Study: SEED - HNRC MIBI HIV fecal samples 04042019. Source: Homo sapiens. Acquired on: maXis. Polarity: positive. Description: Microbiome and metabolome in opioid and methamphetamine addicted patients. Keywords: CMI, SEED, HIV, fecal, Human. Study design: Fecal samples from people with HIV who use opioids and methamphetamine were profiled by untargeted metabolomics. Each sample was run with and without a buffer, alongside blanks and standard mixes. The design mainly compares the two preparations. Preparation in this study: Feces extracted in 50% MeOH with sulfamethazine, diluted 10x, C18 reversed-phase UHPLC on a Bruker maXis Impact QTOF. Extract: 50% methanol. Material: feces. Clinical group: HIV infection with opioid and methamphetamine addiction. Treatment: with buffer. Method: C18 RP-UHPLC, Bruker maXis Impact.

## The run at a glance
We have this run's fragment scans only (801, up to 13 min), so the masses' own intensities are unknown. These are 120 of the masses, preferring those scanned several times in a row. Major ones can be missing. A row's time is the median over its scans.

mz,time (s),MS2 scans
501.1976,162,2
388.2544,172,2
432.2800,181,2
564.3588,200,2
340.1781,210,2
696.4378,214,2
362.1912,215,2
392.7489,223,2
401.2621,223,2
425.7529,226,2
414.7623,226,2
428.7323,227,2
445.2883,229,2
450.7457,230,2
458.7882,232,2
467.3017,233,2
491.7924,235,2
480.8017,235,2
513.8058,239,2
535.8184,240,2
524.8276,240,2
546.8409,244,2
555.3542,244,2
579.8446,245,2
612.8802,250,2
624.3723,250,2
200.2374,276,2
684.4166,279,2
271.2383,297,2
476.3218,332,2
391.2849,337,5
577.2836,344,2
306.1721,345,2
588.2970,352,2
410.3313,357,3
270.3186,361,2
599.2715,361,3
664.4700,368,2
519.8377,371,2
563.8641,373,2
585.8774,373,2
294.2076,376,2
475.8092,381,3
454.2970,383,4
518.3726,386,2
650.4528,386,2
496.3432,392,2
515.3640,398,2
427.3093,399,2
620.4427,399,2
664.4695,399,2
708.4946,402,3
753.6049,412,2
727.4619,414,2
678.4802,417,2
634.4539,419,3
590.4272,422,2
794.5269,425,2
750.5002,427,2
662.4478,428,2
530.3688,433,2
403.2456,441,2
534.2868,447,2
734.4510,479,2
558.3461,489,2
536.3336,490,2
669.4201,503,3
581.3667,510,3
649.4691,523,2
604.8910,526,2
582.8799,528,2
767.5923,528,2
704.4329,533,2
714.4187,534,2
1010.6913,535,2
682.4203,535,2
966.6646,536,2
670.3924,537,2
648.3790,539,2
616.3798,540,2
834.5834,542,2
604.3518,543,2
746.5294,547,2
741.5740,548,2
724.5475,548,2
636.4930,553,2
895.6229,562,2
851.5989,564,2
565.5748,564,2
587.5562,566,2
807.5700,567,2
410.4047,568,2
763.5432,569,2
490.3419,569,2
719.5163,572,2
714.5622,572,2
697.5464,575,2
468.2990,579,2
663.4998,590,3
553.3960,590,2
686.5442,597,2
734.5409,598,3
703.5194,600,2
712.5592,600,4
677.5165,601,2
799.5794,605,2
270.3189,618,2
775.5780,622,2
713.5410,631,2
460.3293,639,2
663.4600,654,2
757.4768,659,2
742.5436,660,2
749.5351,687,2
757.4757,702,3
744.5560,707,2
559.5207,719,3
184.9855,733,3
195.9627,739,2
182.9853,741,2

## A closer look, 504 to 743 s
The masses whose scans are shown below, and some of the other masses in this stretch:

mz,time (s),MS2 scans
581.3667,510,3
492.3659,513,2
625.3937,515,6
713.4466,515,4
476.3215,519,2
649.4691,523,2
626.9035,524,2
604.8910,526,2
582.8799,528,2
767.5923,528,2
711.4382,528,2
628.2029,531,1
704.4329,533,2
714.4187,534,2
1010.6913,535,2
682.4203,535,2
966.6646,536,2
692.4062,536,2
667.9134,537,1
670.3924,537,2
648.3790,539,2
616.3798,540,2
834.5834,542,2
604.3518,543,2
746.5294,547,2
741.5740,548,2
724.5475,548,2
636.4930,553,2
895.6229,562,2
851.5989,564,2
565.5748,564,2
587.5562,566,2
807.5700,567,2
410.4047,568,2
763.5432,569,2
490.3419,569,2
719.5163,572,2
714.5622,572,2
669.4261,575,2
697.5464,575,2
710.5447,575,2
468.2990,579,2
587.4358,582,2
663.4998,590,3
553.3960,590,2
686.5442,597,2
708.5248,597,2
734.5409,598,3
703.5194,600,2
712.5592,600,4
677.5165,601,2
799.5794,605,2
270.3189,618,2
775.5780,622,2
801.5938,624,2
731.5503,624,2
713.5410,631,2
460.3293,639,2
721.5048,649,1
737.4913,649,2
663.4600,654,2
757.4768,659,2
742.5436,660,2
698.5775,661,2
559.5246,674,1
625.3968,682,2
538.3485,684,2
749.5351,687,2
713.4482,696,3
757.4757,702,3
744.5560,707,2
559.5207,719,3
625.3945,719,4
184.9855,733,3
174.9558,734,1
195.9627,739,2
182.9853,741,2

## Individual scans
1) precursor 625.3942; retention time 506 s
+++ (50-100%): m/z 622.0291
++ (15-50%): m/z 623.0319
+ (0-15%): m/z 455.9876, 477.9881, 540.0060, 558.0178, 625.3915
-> Tentative composition C34H57O10+. The call may need more than this one scan. Much of the strong signal is not assigned to this ion.

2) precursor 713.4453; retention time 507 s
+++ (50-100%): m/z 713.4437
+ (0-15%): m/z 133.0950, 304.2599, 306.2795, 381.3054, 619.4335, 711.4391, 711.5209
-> Tentative composition C36H66NaO12+. Another ion of the same compound would help confirm this.

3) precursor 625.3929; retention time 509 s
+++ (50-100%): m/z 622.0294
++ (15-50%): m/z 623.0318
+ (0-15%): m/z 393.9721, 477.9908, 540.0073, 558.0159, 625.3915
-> Tentative composition C32H58NaO10+. Another ion of the same compound would help confirm this. Much of the strong signal is not assigned to this ion.

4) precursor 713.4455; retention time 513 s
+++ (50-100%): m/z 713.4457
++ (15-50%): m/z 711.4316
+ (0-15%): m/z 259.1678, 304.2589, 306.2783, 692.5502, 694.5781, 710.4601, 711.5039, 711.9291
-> Tentative composition C36H66NaO12+. Another ion of the same compound would help confirm this.

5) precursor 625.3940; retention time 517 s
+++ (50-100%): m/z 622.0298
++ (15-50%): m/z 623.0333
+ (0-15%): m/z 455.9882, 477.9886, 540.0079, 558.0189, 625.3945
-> Tentative composition C34H57O10+. The call may need more than this one scan. Much of the strong signal is not assigned to this ion.

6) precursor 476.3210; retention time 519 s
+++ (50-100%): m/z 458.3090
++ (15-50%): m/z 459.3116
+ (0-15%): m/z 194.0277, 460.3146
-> Tentative composition C28H46NO3S+.
Fragment ions:
- 194.0277: C9H8NO2S+
- 458.3090: C28H44NO2S+ loss of H2O

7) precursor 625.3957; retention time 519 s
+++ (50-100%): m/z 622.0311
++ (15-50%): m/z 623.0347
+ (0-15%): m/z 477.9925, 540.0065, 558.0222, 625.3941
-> Tentative composition C34H57O10+. The call may need more than this one scan. Much of the strong signal is not assigned to this ion.

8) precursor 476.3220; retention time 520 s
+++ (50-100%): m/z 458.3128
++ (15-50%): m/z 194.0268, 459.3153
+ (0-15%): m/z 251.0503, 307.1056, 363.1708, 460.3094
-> Tentative composition C28H46NO3S+.

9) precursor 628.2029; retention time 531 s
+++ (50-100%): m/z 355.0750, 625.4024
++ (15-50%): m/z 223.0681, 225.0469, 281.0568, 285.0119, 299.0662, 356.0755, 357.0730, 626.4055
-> Likely siloxane background ion.

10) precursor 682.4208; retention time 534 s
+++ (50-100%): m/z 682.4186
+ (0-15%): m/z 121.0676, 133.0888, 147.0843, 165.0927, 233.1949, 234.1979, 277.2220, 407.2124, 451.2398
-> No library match. No confident formula.

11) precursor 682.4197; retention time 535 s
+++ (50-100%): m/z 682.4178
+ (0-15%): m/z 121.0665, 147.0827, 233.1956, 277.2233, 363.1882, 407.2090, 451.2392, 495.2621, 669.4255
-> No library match. No confident formula.

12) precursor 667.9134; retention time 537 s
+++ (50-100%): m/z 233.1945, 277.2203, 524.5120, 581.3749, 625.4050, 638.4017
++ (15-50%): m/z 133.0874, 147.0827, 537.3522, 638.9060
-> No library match. No confident formula.

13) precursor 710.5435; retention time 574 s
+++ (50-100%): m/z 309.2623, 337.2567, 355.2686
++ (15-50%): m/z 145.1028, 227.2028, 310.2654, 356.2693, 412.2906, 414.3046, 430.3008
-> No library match. No confident formula.

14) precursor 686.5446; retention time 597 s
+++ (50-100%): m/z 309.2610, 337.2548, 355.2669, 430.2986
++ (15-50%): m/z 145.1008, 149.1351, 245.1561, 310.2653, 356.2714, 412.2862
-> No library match. No confident formula. Low-mass fragments fit 145.1008 C11H13+.

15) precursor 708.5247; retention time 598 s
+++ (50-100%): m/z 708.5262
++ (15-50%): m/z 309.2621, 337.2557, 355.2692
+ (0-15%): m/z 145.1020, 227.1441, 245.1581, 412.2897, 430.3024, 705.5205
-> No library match. No confident formula. Low-mass fragments fit 145.1020 C11H13+.

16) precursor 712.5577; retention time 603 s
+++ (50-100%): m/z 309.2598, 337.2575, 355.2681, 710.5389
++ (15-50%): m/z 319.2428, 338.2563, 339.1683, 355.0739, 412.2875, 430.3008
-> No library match. No confident formula.

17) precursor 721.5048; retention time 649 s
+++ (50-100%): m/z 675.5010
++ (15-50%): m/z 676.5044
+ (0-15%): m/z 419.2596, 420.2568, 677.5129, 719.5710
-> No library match. Candidate ion formulas, none certain: C45H69O7+, score 0.85. If right, neutral C45H68O7, [M+H]+. Assuming C45H69O7+: fragments: 677.5129 C44H69O5+, 675.5010 C44H67O5+, 419.2596 C28H35O3+. Neutral losses: CH2O2 to 675.5010.

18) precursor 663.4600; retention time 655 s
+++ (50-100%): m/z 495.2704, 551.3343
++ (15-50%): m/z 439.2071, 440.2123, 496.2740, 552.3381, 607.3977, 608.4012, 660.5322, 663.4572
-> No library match. No confident formula. Neutral losses: C4H8 to 607.3977.

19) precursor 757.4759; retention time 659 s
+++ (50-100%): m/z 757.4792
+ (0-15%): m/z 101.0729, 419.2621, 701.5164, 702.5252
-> Tentative composition C39H70N2O10P+. A better scan would help confirm this.

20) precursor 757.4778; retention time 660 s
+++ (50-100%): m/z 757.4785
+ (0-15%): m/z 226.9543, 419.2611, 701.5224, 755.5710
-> Tentative composition C39H70N2O10P+. A better scan would help confirm this.

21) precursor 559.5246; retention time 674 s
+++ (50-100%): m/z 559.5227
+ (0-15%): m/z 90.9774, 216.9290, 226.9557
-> Likely inorganic or metal-containing ion.

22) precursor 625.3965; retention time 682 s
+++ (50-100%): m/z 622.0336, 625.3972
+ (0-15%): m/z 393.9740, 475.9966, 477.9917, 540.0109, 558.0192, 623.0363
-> Tentative composition C34H57O10+. The call may need more than this one scan.

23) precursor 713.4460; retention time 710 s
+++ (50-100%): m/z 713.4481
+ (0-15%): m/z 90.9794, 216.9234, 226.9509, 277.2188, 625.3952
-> Tentative composition C36H66NaO12+. Another ion of the same compound would help confirm this.

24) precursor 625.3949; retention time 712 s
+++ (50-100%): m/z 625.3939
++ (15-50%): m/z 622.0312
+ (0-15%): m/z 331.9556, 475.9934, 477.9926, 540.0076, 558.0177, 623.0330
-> Tentative composition C34H57O10+. The call may need more than this one scan.

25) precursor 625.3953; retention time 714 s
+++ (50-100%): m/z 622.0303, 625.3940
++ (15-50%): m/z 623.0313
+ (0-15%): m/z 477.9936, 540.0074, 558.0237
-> Tentative composition C34H57O10+. The call may need more than this one scan.

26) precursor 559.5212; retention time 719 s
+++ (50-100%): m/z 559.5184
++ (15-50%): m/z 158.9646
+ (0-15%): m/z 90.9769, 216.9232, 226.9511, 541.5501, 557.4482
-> Likely inorganic or metal-containing ion.

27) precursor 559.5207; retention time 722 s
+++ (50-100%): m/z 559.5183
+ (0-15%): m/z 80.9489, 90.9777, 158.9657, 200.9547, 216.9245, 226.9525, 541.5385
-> Likely inorganic or metal-containing ion.

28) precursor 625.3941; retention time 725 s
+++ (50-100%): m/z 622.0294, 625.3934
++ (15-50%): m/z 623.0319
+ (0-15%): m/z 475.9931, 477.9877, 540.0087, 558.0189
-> Tentative composition C32H58NaO10+. Another ion of the same compound would help confirm this. Much of the strong signal is not assigned to this ion.

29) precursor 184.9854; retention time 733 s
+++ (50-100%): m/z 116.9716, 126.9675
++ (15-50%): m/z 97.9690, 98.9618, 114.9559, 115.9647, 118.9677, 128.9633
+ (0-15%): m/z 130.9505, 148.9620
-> Likely inorganic or metal-containing ion.

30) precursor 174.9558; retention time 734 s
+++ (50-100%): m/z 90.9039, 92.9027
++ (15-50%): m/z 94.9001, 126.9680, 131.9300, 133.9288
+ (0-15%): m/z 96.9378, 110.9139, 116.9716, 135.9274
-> Likely inorganic or metal-containing ion.

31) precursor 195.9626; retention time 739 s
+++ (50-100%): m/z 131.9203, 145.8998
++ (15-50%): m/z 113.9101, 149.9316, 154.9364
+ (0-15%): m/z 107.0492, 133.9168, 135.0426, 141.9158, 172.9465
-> Likely inorganic or metal-containing ion.

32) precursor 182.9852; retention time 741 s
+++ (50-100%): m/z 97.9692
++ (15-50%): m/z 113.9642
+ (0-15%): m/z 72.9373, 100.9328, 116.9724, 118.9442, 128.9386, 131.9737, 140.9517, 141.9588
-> Likely inorganic or metal-containing ion.

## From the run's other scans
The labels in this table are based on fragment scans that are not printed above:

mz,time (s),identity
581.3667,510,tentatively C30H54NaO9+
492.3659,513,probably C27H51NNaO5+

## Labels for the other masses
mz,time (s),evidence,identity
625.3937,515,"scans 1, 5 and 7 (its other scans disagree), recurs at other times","tentatively C34H57O10+ (the spectrum may be mixed) (perhaps background, or a peak's tail)"
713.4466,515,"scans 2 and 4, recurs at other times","tentatively C36H66NaO12+ (perhaps background, or a peak's tail)"
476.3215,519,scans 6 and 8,tentatively C28H46NO3S+
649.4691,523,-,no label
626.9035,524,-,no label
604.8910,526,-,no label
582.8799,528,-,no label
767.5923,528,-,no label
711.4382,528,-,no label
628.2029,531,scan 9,probably a siloxane background ion
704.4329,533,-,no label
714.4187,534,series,"probably a PEG-type polymer or detergent, one of a series with steps of C2H4O"
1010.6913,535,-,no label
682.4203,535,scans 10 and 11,no label
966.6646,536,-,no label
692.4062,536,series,"probably a PEG-type polymer or detergent, one of a series with steps of C2H4O"
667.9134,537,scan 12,no label
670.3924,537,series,"probably a PEG-type polymer or detergent, one of a series with steps of C2H4O"
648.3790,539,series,"probably a PEG-type polymer or detergent, one of a series with steps of C2H4O"
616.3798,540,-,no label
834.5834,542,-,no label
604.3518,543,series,"probably a PEG-type polymer or detergent, one of a series with steps of C2H4O"
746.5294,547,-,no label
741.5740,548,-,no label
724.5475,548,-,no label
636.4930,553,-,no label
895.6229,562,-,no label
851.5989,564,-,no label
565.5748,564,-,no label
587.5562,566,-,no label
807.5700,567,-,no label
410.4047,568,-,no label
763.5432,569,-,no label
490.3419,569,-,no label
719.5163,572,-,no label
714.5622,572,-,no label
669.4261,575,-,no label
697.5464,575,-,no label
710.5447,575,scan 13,no label
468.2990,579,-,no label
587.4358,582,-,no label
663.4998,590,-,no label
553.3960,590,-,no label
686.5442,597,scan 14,no label
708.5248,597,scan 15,no label
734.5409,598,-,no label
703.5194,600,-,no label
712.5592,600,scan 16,no label
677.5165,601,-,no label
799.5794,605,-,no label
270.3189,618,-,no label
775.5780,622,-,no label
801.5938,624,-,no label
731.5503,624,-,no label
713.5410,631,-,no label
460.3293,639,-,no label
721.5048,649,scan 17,no label
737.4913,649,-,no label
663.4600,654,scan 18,no label
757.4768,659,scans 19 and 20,tentatively C39H70N2O10P+
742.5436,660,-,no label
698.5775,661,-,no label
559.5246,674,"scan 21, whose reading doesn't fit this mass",no label
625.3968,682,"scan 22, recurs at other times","tentatively C34H57O10+ (perhaps background, or a peak's tail)"
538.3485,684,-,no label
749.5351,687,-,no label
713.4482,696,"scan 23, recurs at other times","tentatively C36H66NaO12+ (perhaps background, or a peak's tail)"
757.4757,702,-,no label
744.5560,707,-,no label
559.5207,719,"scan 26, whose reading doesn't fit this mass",no label
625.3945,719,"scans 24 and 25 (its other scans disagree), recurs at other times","tentatively C34H57O10+ (perhaps background, or a peak's tail)"
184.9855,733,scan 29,probably an inorganic or metal-containing ion
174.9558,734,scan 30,probably an inorganic or metal-containing ion
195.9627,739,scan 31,probably an inorganic or metal-containing ion
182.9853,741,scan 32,probably an inorganic or metal-containing ion